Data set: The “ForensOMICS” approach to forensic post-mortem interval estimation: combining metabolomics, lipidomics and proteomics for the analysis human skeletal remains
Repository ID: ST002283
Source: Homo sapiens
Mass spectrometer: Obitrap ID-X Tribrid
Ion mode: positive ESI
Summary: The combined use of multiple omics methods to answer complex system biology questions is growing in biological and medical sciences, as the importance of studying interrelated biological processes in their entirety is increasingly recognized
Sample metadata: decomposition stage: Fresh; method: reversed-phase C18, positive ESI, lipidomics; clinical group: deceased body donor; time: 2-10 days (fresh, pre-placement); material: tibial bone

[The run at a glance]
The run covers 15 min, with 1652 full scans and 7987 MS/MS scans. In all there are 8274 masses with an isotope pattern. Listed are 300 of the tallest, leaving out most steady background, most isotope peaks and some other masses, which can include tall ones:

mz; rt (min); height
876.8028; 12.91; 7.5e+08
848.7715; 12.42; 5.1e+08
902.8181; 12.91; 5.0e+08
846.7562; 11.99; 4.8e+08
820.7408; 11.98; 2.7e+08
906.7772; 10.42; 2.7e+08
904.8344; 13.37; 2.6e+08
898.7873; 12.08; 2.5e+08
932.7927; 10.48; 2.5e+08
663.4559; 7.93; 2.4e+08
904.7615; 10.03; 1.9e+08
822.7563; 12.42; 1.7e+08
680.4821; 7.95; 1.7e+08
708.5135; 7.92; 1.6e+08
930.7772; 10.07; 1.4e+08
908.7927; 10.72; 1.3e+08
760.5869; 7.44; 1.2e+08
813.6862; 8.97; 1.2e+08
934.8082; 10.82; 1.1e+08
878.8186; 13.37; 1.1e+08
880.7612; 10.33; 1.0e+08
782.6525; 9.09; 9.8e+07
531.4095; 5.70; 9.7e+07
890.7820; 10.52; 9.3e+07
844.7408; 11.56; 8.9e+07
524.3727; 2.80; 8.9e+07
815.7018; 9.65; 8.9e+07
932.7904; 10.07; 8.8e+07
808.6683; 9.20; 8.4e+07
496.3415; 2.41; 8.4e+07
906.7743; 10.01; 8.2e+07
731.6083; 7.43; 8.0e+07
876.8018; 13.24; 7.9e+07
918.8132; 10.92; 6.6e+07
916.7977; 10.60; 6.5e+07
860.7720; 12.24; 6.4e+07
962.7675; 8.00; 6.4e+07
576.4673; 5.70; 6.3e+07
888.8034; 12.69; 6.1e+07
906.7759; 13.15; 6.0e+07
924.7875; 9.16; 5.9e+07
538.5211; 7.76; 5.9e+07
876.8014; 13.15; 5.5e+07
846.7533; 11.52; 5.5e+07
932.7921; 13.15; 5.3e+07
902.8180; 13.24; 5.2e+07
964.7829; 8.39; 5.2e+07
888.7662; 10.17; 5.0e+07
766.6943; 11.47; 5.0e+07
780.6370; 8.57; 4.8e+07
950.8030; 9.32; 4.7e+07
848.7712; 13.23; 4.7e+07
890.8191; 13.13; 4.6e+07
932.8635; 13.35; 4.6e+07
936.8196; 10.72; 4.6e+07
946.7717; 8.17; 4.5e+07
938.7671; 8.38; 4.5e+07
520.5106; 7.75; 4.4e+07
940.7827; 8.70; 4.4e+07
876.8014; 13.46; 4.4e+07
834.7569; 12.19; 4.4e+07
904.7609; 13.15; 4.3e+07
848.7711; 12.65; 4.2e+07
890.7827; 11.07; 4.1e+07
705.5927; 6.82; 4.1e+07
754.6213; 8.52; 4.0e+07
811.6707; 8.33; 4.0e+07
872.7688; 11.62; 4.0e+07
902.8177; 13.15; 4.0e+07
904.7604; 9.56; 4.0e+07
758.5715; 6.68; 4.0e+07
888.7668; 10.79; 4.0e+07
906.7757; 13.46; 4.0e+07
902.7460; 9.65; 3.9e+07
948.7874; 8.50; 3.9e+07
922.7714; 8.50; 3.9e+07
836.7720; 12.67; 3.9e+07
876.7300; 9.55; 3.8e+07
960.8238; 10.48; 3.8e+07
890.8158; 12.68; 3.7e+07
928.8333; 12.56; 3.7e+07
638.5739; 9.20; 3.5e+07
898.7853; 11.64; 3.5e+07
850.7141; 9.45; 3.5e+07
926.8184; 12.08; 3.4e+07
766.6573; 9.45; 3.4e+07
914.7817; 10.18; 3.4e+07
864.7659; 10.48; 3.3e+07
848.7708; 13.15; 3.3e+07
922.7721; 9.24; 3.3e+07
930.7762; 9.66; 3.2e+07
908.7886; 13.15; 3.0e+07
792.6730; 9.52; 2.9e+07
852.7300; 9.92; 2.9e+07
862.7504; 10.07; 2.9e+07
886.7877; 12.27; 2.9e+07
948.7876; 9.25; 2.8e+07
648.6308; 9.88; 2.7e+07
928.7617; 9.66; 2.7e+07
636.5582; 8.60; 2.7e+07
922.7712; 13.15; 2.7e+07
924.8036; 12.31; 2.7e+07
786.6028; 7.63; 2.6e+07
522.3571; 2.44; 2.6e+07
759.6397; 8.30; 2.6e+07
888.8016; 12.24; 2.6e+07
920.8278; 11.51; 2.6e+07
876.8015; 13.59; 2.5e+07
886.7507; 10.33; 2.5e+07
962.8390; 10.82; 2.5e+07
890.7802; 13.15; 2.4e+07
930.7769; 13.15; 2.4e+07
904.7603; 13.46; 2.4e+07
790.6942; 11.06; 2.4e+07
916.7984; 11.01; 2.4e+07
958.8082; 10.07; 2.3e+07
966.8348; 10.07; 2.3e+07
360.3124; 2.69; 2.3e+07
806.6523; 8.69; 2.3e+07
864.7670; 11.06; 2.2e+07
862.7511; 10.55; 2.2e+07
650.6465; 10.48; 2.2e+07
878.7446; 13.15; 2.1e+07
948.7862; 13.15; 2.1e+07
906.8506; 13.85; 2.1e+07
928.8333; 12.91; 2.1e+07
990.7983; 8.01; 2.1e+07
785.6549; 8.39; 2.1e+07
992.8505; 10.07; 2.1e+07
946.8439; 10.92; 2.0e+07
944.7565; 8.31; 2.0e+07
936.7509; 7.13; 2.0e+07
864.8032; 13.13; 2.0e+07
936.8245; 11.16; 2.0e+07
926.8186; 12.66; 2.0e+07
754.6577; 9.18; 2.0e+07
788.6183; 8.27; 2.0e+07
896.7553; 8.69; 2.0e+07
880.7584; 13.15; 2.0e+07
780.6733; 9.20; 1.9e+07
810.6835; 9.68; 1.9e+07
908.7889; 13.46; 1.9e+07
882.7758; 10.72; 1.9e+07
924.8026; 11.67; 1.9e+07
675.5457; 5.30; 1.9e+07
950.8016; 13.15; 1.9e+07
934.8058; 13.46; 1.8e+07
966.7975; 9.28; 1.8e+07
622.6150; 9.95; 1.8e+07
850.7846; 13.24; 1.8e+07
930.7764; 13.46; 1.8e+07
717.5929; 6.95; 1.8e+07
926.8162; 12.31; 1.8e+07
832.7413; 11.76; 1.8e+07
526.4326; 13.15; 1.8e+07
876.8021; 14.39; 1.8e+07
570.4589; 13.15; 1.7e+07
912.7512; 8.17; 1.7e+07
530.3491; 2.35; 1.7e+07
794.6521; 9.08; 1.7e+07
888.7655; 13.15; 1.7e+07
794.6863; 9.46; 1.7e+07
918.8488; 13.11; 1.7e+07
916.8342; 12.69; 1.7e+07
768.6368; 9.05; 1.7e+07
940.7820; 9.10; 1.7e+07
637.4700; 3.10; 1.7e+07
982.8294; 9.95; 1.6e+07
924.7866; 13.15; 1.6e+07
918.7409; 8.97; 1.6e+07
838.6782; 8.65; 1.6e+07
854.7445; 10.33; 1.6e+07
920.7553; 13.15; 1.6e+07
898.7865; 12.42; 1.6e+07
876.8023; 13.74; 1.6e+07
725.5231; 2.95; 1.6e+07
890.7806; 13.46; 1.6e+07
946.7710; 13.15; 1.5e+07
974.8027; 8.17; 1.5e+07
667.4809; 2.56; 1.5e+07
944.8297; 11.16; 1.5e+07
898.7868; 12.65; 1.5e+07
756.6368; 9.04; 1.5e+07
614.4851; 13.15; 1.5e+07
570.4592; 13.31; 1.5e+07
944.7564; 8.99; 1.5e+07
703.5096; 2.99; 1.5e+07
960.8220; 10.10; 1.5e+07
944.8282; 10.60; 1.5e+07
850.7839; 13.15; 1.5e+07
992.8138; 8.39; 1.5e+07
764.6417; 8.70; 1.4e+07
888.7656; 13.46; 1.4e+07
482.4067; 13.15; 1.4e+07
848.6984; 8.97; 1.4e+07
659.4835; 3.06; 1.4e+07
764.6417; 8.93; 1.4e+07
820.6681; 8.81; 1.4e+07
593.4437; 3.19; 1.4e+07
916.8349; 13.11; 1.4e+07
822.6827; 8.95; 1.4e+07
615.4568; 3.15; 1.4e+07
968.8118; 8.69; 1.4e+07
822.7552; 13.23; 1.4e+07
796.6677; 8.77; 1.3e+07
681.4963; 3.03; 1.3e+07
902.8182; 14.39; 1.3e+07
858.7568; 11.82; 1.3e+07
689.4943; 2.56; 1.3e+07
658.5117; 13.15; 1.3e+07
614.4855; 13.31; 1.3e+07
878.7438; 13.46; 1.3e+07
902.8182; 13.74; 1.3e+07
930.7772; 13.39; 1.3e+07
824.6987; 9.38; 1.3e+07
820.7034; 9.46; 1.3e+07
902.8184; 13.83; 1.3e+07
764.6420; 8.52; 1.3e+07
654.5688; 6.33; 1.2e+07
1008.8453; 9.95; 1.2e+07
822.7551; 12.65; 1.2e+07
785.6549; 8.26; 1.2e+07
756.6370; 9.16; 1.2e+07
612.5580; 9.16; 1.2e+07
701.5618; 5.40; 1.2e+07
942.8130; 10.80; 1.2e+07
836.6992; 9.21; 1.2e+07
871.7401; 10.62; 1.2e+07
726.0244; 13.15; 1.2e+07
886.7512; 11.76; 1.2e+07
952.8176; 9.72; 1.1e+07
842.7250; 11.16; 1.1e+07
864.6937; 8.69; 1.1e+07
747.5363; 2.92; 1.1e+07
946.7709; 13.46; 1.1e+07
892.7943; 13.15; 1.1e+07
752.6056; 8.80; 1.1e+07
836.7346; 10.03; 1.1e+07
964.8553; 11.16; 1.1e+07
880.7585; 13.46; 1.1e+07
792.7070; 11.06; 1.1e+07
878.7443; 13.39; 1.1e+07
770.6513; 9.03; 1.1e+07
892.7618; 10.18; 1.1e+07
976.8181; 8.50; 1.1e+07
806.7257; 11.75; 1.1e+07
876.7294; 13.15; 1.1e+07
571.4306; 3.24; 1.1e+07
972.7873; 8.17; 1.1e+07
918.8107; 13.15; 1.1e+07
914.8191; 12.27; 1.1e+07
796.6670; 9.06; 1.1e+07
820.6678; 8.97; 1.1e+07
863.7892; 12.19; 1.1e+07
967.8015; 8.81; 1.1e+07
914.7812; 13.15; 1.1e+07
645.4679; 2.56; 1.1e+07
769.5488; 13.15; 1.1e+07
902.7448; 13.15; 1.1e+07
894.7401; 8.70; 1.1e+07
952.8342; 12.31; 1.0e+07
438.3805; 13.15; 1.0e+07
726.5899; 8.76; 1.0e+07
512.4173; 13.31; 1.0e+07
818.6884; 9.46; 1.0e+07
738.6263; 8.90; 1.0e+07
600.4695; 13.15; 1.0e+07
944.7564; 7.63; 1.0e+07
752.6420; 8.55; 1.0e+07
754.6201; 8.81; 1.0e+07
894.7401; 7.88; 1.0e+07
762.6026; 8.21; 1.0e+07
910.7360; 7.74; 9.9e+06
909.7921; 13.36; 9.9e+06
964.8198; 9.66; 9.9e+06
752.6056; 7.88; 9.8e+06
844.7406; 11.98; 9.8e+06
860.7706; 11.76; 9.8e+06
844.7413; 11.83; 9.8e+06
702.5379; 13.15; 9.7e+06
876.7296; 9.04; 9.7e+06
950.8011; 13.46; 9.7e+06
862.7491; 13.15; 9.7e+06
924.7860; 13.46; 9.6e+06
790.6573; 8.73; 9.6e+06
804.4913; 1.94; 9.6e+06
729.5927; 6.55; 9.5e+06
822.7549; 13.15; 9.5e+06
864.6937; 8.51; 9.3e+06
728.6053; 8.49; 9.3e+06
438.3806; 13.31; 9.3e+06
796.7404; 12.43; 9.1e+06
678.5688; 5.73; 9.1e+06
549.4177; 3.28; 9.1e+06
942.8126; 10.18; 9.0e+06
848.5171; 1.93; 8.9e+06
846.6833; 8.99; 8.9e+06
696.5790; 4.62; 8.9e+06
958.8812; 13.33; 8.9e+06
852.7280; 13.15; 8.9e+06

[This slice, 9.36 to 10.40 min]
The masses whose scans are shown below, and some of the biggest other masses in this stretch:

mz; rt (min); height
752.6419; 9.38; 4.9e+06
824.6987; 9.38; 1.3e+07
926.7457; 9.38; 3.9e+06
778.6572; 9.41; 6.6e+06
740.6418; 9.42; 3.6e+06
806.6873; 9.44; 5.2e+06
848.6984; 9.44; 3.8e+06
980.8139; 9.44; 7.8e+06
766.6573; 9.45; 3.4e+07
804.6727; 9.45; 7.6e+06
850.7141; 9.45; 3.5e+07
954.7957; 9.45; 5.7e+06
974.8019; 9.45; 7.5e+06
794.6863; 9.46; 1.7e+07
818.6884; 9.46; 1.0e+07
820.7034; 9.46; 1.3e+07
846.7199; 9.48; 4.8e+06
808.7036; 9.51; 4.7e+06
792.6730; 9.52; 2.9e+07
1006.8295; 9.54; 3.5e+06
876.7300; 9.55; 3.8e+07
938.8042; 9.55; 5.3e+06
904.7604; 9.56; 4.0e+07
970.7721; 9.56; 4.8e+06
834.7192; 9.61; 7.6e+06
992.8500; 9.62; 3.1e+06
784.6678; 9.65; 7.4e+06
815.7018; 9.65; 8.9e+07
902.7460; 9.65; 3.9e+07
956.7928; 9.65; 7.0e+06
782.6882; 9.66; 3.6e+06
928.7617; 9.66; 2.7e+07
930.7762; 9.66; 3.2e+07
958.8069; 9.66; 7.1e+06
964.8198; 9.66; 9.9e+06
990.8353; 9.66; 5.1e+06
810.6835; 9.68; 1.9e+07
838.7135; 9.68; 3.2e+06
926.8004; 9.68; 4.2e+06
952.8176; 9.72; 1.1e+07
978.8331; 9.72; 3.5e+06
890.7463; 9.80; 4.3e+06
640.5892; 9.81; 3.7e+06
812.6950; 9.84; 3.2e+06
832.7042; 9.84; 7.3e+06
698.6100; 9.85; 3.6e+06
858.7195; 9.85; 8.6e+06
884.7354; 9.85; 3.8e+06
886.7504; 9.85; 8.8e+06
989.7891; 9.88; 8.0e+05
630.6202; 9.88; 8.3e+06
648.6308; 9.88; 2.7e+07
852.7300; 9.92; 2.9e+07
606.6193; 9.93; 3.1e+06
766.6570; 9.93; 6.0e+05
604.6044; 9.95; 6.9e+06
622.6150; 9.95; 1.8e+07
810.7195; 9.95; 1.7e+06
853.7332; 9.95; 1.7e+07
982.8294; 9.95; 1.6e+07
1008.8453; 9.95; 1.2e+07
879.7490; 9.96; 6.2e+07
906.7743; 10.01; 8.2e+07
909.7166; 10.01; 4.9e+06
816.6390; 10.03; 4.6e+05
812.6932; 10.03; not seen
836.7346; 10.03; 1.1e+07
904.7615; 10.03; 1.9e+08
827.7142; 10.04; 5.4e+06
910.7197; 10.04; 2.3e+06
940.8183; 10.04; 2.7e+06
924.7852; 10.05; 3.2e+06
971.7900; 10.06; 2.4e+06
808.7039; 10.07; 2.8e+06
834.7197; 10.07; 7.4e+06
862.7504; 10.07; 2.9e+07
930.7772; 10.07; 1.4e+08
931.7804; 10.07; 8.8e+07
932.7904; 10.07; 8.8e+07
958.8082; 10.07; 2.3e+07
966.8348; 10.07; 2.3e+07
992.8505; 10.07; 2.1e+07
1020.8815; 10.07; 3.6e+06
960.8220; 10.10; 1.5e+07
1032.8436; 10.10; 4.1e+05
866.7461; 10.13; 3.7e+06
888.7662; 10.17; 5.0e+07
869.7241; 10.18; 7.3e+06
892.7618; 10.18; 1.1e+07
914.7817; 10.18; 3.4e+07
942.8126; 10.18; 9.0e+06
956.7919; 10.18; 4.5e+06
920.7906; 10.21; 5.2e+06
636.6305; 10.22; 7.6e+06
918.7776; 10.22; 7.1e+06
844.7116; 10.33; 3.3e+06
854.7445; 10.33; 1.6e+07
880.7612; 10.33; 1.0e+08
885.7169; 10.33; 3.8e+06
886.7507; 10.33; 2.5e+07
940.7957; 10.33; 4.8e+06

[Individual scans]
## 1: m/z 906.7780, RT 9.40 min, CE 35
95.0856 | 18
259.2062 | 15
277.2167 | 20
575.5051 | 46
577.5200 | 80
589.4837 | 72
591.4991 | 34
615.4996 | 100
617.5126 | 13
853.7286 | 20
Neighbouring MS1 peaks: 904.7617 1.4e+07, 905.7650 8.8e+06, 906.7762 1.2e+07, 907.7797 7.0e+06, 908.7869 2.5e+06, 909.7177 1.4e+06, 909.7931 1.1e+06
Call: Best ion formula, uncertain: C55H104NO8+. Class: Glycerolipids.
Peak formulas, by exact mass:
  95.0856 C7H11+
  259.2062 C18H27O+
  277.2167 C18H29O2+
  575.5051 C37H67O4+
  577.5200 C37H69O4+
  589.4837 C37H65O5+
  591.4991 C37H67O5+
  617.5126 C39H69O5+
  853.7286 C55H97O6+ loss of 2 H2O + NH3

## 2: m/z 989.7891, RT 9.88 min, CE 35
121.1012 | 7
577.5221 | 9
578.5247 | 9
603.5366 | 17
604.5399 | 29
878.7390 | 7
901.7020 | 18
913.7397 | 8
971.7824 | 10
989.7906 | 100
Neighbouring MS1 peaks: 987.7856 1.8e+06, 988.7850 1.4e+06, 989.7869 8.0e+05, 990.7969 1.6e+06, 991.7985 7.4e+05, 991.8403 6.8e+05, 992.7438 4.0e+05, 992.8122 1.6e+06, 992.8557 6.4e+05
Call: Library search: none. No formula scored well.

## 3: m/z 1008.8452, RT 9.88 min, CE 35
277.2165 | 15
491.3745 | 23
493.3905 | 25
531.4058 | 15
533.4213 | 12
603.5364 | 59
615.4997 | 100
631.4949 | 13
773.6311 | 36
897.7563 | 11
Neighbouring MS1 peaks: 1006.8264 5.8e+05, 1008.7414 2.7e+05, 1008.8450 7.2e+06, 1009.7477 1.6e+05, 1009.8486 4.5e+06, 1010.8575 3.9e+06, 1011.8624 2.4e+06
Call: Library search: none. No formula scored well.

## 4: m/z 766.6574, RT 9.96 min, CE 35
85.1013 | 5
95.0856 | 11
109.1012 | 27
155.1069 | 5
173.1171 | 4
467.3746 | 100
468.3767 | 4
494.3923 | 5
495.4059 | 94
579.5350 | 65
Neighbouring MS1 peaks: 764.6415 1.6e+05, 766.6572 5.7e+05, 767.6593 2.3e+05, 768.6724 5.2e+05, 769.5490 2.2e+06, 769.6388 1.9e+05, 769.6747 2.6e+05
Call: Best ion formula, uncertain: C46H88NO7+.
Peak formulas, by exact mass:
  85.1013 C6H13+
  95.0856 C7H11+
  109.1012 C8H13+
  155.1069 C9H15O2+
  467.3746 C28H51O5+
  495.4059 C30H55O5+
  579.5350 C37H71O4+

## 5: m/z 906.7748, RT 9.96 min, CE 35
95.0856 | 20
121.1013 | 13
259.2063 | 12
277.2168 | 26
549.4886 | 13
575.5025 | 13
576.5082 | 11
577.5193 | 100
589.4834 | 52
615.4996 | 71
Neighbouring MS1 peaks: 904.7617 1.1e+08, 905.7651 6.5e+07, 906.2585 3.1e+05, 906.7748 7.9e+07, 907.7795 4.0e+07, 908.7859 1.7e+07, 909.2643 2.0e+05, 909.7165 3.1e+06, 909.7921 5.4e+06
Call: Best ion formula, uncertain: C55H104NO8+.
Peak formulas, by exact mass:
  95.0856 C7H11+
  259.2063 C18H27O+
  277.2168 C18H29O2+
  549.4886 C35H65O4+
  575.5025 C37H67O4+
  577.5193 C37H69O4+
  589.4834 C37H65O5+

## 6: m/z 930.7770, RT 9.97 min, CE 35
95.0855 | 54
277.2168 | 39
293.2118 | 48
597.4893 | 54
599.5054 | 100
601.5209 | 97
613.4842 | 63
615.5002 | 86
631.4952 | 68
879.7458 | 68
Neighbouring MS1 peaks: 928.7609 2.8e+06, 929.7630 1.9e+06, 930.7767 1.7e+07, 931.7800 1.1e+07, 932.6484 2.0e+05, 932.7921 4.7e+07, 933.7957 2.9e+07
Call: Best ion formula, uncertain: C57H104NO8+.
Peak formulas, by exact mass:
  95.0855 C7H11+
  277.2168 C18H29O2+
  293.2118 C18H29O3+
  597.4893 C39H65O4+
  599.5054 C39H67O4+
  601.5209 C39H69O4+
  613.4842 C39H65O5+
  615.5002 C39H67O5+
  631.4952 C39H67O6+

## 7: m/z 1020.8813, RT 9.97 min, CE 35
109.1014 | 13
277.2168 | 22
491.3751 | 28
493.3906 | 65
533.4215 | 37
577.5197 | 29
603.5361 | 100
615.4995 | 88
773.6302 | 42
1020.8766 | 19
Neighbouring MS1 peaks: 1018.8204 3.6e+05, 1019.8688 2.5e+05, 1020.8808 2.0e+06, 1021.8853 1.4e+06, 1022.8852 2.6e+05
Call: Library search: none. No formula scored well. Low-mass fragments fit 109.1014 C8H13+.

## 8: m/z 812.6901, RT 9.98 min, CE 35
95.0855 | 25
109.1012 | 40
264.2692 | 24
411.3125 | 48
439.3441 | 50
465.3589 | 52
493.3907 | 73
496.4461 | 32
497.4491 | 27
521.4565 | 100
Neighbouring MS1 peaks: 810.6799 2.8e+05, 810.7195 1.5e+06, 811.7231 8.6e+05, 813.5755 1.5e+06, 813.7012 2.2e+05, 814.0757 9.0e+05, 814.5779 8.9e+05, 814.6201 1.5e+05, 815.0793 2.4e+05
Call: Tentatively the lipid HexCer 42:2;O2 (C48H91NO8, [M+H]+). What was isolated is the M+2 isotope of that ion.

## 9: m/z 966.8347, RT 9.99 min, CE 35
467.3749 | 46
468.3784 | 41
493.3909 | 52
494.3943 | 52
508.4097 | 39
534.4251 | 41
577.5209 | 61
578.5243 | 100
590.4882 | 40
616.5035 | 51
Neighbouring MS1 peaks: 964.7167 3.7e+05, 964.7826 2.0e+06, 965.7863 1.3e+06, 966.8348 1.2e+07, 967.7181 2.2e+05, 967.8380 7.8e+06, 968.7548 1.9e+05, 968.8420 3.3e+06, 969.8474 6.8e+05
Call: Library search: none. No formula scored well.

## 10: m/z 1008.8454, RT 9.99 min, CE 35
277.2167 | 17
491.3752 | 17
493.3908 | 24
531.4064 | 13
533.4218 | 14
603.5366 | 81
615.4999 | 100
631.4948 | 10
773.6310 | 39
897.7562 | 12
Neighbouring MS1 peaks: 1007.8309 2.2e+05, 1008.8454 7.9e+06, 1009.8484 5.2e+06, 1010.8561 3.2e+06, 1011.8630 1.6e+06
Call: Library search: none. No formula scored well.

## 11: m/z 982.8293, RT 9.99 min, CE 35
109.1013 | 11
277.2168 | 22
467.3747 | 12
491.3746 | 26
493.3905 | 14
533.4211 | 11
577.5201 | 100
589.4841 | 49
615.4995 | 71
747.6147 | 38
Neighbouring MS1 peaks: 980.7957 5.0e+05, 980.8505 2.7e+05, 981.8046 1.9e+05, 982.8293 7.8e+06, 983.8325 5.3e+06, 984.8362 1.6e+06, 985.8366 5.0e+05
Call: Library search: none. No formula scored well. Low-mass fragments fit 109.1013 C8H13+.

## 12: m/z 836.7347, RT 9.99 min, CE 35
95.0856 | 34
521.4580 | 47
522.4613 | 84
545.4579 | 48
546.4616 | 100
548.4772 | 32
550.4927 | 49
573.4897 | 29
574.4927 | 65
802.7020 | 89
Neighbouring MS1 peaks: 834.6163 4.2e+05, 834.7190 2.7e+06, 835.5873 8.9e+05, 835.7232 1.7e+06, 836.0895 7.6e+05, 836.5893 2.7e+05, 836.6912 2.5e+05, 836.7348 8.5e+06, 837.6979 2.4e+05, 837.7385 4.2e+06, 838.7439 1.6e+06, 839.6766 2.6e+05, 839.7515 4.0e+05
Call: The ion is C51H98NO7+.

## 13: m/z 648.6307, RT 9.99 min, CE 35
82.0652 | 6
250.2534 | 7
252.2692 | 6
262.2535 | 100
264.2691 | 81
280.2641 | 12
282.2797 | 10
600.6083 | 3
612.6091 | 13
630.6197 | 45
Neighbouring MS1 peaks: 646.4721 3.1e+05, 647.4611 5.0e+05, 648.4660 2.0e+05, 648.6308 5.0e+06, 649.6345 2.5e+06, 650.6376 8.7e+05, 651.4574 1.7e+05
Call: ceramide; Cer 42:2;O2; C42H81NO3; [M+H]+.
Peak formulas, by exact mass:
  82.0652 C5H8N+
  250.2534 C17H32N+
  252.2692 C17H34N+
  262.2535 C18H32N+
  264.2691 C18H34N+
  280.2641 C18H34NO+
  282.2797 C18H36NO+
  612.6091 C42H78NO+ loss of 2 H2O
  630.6197 C42H80NO2+ loss of H2O

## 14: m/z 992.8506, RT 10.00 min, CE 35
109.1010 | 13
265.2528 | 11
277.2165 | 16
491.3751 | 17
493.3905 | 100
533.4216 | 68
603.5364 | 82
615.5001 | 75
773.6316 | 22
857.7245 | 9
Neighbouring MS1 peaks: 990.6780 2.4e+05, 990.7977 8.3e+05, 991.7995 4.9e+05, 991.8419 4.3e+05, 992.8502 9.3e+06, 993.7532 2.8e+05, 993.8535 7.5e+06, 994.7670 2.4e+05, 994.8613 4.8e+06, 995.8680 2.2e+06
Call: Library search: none. No formula scored well. Low-mass fragments fit 109.1010 C8H13+.

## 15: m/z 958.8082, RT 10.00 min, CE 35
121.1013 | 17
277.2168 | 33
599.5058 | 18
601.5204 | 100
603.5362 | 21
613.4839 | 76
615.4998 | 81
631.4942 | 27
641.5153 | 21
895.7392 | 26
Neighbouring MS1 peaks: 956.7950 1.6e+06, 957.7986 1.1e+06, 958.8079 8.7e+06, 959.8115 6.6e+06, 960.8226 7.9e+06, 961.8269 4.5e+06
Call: C59H108NO8+; most likely C59H104O8 as [M+NH4]+. No structure assigned.
Peak formulas, by exact mass:
  277.2168 C18H29O2+
  599.5058 C39H67O4+
  601.5204 C39H69O4+
  603.5362 C39H71O4+
  613.4839 C39H65O5+
  615.4998 C39H67O5+
  631.4942 C39H67O6+
  641.5153 C41H69O5+
  895.7392 C57H99O7+

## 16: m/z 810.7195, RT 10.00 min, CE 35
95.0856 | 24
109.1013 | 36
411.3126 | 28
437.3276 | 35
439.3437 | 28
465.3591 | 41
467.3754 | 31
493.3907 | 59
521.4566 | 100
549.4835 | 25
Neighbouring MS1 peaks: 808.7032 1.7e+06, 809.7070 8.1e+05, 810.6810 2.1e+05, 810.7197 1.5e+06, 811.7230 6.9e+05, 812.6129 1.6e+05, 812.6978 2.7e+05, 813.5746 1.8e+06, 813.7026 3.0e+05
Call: C49H96NO7+; most likely C49H95NO7 as [M+H]+. No structure assigned. A better scan would help confirm this.
Peak formulas, by exact mass:
  95.0856 C7H11+
  109.1013 C8H13+
  411.3126 C24H43O5+
  437.3276 C26H45O5+
  439.3437 C26H47O5+
  467.3754 C28H51O5+
  521.4566 C33H61O4+
Ranked candidates for C49H95NO7 [M+H]+:
  CCCCCCCCCCCCCC=CC(O)C(COC1CC(CO)C(O)C(O)C1O)NC(=O)CCCCCCCCCCCCCCCCCCCCCCC (in silico), p=0.05
  CCCCCCCCCCCCCC=CC(O)C(COC1OC(CO)C(O)C(O)C1C)NC(=O)CCCCCCCCCCCCCCCCCCCCCCC (in silico), p=0.05
  none of these, p=0.90

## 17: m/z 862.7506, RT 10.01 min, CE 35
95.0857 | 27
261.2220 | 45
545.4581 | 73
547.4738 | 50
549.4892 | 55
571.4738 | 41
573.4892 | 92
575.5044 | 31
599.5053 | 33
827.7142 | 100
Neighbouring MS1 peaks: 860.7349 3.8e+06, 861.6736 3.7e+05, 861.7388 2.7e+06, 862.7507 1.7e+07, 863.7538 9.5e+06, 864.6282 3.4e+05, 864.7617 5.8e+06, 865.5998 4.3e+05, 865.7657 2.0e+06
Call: Best ion formula, uncertain: C53H100NO7+.
Peak formulas, by exact mass:
  95.0857 C7H11+
  261.2220 C18H29O+
  545.4581 C35H61O4+
  547.4738 C35H63O4+
  549.4892 C35H65O4+
  573.4892 C37H65O4+
  575.5044 C37H67O4+
  827.7142 C53H95O6+ loss of H2O + NH3

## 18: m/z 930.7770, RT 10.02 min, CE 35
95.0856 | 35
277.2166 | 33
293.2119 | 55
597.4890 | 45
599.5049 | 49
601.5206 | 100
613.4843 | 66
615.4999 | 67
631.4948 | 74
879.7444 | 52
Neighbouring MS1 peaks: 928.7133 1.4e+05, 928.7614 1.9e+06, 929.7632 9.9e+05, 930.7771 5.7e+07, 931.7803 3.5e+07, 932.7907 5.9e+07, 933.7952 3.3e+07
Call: Best ion formula, uncertain: C57H104NO8+.
Peak formulas, by exact mass:
  95.0856 C7H11+
  277.2166 C18H29O2+
  293.2119 C18H29O3+
  597.4890 C39H65O4+
  599.5049 C39H67O4+
  601.5206 C39H69O4+
  613.4843 C39H65O5+
  615.4999 C39H67O5+
  631.4948 C39H67O6+

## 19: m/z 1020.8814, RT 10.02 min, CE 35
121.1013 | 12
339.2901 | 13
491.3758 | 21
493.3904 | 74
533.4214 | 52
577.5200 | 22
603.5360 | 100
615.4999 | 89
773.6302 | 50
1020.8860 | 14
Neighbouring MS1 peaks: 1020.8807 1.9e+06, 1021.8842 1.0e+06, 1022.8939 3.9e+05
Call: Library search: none. No formula scored well.

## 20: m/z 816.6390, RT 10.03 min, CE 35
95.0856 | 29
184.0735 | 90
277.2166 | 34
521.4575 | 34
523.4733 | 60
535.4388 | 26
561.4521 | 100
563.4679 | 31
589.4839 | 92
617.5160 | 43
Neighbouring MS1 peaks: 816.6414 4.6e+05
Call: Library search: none. No formula scored well. Low-mass fragments fit 95.0856 C7H11+.

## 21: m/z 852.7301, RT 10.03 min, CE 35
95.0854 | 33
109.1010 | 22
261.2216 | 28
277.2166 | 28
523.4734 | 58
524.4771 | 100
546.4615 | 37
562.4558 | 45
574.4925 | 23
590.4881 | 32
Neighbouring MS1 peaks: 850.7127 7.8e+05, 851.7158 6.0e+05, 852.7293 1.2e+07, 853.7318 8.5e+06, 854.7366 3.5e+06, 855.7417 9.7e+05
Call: Best ion formula, uncertain: C51H98NO8+. A better scan would help confirm this.

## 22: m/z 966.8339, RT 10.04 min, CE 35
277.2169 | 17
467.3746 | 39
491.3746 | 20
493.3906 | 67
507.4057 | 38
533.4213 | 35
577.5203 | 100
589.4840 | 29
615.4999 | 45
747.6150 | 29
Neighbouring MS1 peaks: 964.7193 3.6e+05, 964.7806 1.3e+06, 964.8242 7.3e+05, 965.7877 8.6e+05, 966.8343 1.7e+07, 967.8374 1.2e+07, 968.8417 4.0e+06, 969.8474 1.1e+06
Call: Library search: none. No formula scored well.

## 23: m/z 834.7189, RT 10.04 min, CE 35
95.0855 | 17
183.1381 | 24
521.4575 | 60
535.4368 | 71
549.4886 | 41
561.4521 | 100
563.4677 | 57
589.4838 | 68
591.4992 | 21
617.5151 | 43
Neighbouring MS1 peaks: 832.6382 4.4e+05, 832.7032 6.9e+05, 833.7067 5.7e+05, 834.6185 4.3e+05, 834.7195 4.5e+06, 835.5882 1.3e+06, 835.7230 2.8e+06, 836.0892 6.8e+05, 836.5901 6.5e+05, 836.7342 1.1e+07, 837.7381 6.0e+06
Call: Best ion formula, uncertain: C51H96NO7+.
Peak formulas, by exact mass:
  95.0855 C7H11+
  183.1381 C11H19O2+
  521.4575 C33H61O4+
  535.4368 C33H59O5+
  549.4886 C35H65O4+
  561.4521 C35H61O5+
  563.4677 C35H63O5+
  589.4838 C37H65O5+
  591.4992 C37H67O5+
  617.5151 C39H69O5+

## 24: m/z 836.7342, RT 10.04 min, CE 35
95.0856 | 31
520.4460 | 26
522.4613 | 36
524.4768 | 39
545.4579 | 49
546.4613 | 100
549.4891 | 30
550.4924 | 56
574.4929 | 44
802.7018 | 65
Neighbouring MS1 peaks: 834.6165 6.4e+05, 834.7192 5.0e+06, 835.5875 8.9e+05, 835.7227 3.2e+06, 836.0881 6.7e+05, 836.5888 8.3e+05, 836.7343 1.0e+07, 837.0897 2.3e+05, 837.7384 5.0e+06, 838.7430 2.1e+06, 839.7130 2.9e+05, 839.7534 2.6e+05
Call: The ion is C51H98NO7+.

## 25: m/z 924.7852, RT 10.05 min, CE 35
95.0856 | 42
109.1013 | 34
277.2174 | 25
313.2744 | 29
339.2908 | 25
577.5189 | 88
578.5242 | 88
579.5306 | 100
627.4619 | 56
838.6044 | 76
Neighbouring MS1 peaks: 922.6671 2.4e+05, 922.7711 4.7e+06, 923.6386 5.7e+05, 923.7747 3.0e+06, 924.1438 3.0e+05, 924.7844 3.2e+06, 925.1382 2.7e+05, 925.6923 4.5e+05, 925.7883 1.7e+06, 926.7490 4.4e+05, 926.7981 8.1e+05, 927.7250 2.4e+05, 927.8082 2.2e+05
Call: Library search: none. No formula scored well. Low-mass fragments fit 109.1013 C8H13+, 95.0856 C7H11+.

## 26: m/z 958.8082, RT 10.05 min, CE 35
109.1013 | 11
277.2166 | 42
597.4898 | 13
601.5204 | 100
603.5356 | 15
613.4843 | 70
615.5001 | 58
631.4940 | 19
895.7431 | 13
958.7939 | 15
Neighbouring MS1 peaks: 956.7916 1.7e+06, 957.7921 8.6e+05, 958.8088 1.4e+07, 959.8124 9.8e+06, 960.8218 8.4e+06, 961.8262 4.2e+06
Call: C59H108NO8+; most likely C59H104O8 as [M+NH4]+. No structure assigned.
Peak formulas, by exact mass:
  109.1013 C8H13+
  277.2166 C18H29O2+
  597.4898 C39H65O4+
  601.5204 C39H69O4+
  603.5356 C39H71O4+
  613.4843 C39H65O5+
  615.5001 C39H67O5+
  631.4940 C39H67O6+
  895.7431 C57H99O7+

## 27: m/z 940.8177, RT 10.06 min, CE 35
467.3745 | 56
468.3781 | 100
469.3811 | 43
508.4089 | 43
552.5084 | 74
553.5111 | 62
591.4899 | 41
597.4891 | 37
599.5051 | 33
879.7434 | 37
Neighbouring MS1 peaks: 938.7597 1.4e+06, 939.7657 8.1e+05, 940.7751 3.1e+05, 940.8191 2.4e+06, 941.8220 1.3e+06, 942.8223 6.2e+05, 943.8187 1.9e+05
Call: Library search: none. No formula scored well.

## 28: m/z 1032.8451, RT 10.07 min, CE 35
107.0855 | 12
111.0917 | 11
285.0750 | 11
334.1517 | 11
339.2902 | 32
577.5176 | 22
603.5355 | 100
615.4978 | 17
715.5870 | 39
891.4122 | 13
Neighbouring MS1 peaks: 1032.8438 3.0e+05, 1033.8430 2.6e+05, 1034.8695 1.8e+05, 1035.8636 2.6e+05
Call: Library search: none. No formula scored well. Low-mass fragments fit 111.0917 C6H11N2+, 107.0855 C8H11+.

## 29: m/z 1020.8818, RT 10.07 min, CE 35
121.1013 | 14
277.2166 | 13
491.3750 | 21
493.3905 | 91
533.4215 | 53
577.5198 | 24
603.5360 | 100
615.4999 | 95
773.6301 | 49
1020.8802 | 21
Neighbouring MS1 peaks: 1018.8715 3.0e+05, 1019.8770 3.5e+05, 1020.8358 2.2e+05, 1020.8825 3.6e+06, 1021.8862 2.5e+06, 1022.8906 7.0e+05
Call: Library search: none. No formula scored well.

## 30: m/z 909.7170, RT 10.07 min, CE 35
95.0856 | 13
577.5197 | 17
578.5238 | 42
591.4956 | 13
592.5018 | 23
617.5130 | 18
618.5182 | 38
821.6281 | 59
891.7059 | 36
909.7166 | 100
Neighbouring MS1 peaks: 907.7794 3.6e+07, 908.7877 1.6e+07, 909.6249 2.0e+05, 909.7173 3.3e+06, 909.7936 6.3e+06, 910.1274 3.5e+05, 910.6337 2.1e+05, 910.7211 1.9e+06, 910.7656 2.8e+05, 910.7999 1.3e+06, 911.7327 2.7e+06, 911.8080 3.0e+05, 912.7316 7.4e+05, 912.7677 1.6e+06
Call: Best ion formula, uncertain: C55H98NaO8+. The spectrum may be mixed.
Peak formulas, by exact mass:
  95.0856 C7H11+
  591.4956 C35H68NaO5+
  821.6281 C50H86NaO7+ loss of C5H12O
  891.7059 C55H96NaO7+ loss of H2O
  909.7166 C55H98NaO8+ precursor

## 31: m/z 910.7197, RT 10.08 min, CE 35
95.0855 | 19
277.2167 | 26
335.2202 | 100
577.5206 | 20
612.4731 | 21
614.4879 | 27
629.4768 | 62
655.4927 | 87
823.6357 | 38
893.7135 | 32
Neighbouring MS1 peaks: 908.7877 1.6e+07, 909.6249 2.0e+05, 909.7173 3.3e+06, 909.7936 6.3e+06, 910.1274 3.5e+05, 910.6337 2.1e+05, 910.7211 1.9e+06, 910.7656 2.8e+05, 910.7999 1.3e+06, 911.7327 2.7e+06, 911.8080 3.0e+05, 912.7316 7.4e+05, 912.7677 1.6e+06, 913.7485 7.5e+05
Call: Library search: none. No formula scored well. Low-mass fragments fit 95.0855 C7H11+. The spectrum may be mixed.

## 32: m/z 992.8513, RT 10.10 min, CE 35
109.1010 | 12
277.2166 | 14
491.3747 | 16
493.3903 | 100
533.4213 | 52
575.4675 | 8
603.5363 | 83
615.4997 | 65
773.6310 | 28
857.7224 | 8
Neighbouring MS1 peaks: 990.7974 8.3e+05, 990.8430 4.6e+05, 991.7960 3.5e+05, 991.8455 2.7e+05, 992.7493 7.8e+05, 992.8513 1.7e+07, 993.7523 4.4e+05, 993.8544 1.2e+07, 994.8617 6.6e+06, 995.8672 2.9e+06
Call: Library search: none. No formula scored well. Low-mass fragments fit 109.1010 C8H13+.

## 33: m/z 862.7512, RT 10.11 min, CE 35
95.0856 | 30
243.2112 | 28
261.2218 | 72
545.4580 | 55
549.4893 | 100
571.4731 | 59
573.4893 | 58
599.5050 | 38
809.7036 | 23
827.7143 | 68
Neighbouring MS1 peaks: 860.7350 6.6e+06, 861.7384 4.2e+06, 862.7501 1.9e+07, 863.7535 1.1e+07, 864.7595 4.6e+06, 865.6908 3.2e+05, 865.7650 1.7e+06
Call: C53H100NO7+; most likely C53H96O7 as [M+NH4]+. No structure assigned. Class: Glycerolipids.
Peak formulas, by exact mass:
  95.0856 C7H11+
  243.2112 C18H27+
  261.2218 C18H29O+
  545.4580 C35H61O4+
  549.4893 C35H65O4+
  573.4893 C37H65O4+
  809.7036 C53H93O5+ loss of 2 H2O + NH3
  827.7143 C53H95O6+ loss of H2O + NH3

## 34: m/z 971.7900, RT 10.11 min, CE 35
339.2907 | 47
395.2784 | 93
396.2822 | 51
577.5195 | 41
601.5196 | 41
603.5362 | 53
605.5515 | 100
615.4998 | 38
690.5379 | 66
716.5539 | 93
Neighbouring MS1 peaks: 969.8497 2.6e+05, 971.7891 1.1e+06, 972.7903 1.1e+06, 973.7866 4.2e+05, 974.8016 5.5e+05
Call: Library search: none. No formula scored well.

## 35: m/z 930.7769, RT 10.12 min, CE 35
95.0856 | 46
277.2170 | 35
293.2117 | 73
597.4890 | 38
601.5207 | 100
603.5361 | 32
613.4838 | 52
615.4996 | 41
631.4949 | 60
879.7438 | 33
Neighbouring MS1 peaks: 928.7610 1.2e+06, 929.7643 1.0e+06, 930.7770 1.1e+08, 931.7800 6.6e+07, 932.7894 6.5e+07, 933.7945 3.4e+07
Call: Best ion formula, uncertain: C57H104NO8+.
Peak formulas, by exact mass:
  95.0856 C7H11+
  277.2170 C18H29O2+
  293.2117 C18H29O3+
  597.4890 C39H65O4+
  601.5207 C39H69O4+
  603.5361 C39H71O4+
  613.4838 C39H65O5+
  615.4996 C39H67O5+
  631.4949 C39H67O6+

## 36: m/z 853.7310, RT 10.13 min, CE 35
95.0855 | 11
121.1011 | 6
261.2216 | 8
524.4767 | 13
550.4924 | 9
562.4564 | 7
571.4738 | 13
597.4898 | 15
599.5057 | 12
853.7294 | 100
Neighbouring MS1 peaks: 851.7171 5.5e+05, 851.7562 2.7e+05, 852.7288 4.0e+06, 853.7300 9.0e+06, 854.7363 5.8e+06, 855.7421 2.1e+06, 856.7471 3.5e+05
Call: Best ion formula, uncertain: C55H97O6+.
Peak formulas, by exact mass:
  95.0855 C7H11+
  261.2216 C18H29O+
  571.4738 C37H63O4+
  597.4898 C39H65O4+
  599.5057 C39H67O4+
  853.7294 C55H97O6+ precursor

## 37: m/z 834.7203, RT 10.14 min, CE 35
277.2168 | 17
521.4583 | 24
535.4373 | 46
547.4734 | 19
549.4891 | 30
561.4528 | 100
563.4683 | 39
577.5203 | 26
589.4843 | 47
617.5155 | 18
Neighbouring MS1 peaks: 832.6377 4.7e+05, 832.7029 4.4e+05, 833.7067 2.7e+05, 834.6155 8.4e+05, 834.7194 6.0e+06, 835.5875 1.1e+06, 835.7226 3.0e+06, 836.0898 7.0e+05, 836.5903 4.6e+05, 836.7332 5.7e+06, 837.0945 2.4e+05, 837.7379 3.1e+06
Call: Best ion formula, uncertain: C51H96NO7+.
Peak formulas, by exact mass:
  277.2168 C18H29O2+
  521.4583 C33H61O4+
  535.4373 C33H59O5+
  547.4734 C35H63O4+
  549.4891 C35H65O4+
  561.4528 C35H61O5+
  563.4683 C35H63O5+
  577.5203 C37H69O4+
  589.4843 C37H65O5+
  617.5155 C39H69O5+

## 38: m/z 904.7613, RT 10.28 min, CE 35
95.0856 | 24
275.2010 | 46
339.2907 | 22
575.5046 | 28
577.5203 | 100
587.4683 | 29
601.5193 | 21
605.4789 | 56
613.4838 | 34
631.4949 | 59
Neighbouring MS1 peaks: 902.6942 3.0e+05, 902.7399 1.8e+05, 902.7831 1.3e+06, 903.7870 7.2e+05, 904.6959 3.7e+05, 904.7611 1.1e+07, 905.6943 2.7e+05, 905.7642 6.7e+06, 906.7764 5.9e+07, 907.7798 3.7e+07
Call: Best ion formula, uncertain: C55H102NO8+.
Peak formulas, by exact mass:
  95.0856 C7H11+
  275.2010 C18H27O2+
  339.2907 C21H39O3+
  575.5046 C37H67O4+
  577.5203 C37H69O4+
  587.4683 C37H63O5+
  601.5193 C39H69O4+
  605.4789 C37H65O6+
  631.4949 C39H67O6+

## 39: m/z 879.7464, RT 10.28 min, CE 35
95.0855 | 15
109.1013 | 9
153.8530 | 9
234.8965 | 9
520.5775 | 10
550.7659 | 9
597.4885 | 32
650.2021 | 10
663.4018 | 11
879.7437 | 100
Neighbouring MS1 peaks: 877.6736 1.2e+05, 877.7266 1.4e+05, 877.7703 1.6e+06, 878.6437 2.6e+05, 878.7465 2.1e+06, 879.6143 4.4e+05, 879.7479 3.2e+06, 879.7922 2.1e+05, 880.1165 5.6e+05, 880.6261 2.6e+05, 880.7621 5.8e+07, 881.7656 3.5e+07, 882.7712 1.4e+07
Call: Best ion formula, uncertain: C57H99O6+.

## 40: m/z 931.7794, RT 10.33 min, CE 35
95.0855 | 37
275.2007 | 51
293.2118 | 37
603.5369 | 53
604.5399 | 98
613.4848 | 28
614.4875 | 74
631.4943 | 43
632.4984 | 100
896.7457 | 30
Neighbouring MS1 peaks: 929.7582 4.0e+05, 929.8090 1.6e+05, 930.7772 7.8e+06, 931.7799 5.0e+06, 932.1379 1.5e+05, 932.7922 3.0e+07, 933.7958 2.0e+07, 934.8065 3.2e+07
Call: Best ion formula, uncertain: C57H104NO8+. Class: Glycerolipids. What was isolated is the M+1 isotope of that ion.

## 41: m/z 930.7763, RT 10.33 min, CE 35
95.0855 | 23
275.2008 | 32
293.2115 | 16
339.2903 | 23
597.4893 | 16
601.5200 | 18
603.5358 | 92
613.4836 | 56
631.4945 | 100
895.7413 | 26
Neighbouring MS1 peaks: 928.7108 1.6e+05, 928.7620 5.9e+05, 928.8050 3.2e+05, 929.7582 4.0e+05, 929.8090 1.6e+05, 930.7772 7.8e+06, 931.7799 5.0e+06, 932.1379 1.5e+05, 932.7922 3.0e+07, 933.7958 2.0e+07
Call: Best ion formula, uncertain: C57H104NO8+.
Peak formulas, by exact mass:
  95.0855 C7H11+
  275.2008 C18H27O2+
  293.2115 C18H29O3+
  339.2903 C21H39O3+
  597.4893 C39H65O4+
  601.5200 C39H69O4+
  603.5358 C39H71O4+
  613.4836 C39H65O5+
  631.4945 C39H67O6+
  895.7413 C57H99O7+ loss of H2O + NH3

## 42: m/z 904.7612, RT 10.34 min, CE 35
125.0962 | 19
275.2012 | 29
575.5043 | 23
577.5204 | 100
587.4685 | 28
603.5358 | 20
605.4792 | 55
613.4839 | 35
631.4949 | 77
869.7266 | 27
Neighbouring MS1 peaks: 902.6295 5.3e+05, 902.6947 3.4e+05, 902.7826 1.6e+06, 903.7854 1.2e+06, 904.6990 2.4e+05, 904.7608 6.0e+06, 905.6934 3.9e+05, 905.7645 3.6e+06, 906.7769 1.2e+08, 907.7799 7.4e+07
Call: Best ion formula, uncertain: C55H102NO8+.
Peak formulas, by exact mass:
  125.0962 C8H13O+
  275.2012 C18H27O2+
  575.5043 C37H67O4+
  577.5204 C37H69O4+
  587.4685 C37H63O5+
  603.5358 C39H71O4+
  605.4792 C37H65O6+
  631.4949 C39H67O6+
  869.7266 C55H97O7+ loss of H2O + NH3

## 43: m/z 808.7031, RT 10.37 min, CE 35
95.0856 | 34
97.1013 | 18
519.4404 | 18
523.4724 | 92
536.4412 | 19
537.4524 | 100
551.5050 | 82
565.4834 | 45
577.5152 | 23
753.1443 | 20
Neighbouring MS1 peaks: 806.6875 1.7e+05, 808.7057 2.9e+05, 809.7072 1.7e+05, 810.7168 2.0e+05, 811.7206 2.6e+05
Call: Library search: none. No formula scored well. Low-mass fragments fit 97.1013 C7H13+, 95.0856 C7H11+.

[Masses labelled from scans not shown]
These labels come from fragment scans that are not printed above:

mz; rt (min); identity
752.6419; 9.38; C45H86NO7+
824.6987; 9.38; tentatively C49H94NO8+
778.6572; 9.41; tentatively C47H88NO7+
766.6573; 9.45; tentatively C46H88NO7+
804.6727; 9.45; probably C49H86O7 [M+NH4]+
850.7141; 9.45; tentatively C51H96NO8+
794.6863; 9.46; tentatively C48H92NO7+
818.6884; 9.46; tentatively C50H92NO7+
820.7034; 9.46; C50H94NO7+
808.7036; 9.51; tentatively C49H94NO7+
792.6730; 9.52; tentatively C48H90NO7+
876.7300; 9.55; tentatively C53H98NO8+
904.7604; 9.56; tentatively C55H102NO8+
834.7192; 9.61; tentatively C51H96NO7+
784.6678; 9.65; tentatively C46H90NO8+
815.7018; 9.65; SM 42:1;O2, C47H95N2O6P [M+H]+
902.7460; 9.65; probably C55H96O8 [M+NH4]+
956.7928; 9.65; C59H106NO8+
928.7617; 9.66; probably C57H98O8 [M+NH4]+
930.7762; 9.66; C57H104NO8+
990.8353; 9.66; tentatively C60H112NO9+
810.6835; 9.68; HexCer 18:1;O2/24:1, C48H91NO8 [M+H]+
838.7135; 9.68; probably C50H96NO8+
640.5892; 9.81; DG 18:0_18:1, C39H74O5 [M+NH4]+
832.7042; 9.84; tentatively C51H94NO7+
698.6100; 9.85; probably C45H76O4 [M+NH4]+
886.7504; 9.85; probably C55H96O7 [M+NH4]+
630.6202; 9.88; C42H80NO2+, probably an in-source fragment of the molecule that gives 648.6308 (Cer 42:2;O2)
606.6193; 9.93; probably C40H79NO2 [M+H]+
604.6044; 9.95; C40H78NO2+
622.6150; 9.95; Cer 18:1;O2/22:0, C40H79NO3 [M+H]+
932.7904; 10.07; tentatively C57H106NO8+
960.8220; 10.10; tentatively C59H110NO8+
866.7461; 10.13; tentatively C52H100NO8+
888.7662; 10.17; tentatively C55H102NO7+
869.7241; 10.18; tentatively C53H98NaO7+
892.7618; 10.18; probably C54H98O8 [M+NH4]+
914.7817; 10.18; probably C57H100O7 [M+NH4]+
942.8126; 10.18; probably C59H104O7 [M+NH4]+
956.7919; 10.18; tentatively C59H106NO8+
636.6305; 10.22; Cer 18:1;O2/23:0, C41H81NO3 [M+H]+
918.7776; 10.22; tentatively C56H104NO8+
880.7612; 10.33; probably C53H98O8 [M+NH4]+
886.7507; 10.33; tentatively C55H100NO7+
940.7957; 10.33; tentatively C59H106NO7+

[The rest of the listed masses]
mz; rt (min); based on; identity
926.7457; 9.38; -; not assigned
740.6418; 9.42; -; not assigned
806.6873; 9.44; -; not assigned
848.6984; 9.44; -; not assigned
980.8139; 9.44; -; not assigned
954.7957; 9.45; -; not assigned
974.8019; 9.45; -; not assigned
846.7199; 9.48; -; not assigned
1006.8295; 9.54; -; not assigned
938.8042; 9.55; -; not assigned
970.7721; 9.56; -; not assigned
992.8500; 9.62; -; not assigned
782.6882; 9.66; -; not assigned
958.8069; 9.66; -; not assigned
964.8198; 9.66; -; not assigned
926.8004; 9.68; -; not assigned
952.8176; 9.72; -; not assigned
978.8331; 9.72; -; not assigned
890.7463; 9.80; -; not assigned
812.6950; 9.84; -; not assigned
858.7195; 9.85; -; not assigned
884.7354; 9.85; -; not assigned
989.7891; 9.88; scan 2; not assigned
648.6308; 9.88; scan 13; Cer 42:2;O2, C42H81NO3 [M+H]+
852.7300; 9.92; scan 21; tentatively C51H98NO8+
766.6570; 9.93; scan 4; tentatively C46H88NO7+
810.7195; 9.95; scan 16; probably C49H95NO7 [M+H]+
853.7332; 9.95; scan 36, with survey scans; probably an isotope peak of 852.7300, and not the ion that its scan alone suggests
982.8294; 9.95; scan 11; not assigned
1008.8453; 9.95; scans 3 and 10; not assigned
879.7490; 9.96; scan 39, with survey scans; probably an isotope peak of 878.7458, and not the ion that its scan alone suggests
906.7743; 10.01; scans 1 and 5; tentatively C55H104NO8+
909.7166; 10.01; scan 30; tentatively C55H98NaO8+ (the spectrum may be mixed)
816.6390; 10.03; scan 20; not assigned
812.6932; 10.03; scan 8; perhaps an isotope peak of C48H92NO8+ (not in the survey scan, so doubtful)
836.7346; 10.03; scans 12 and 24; probably C51H98NO7+
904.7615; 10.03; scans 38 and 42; tentatively C55H102NO8+
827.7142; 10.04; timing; probably [M+H-H2O]+ of the molecule that gives 862.7504 (C53H96O7)
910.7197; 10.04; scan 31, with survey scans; probably an isotope peak of 909.7166
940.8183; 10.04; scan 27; not assigned
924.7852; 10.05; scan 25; not assigned
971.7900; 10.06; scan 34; not assigned
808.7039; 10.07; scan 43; not assigned
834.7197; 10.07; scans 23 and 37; tentatively C51H96NO7+
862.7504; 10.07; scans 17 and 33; probably C53H96O7 [M+NH4]+
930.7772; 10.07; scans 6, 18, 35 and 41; tentatively C57H104NO8+
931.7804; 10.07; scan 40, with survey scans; probably an isotope peak of 930.7772
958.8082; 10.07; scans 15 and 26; probably C59H104O8 [M+NH4]+
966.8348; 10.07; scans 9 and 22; not assigned
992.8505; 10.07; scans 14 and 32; not assigned
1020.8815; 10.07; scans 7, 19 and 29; not assigned
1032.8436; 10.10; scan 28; not assigned
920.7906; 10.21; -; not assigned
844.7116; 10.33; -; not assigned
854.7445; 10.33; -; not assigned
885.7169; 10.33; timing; probably [M+Na]+ of the molecule that gives 880.7612 (C53H98O8)

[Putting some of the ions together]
- At 9.88 min, 2 masses probably come from one molecule, Cer 42:2;O2 (C42H81NO3): 648.6308 [M+H]+ and 630.6202 fragment.
- At 10.07 min, 2 masses probably come from one molecule, C53H96O7: 862.7504 [M+NH4]+ and 827.7142 [M+H-H2O]+.
- At 10.33 min, 2 masses probably come from one molecule, C53H98O8: 880.7612 [M+NH4]+ and 885.7169 [M+Na]+.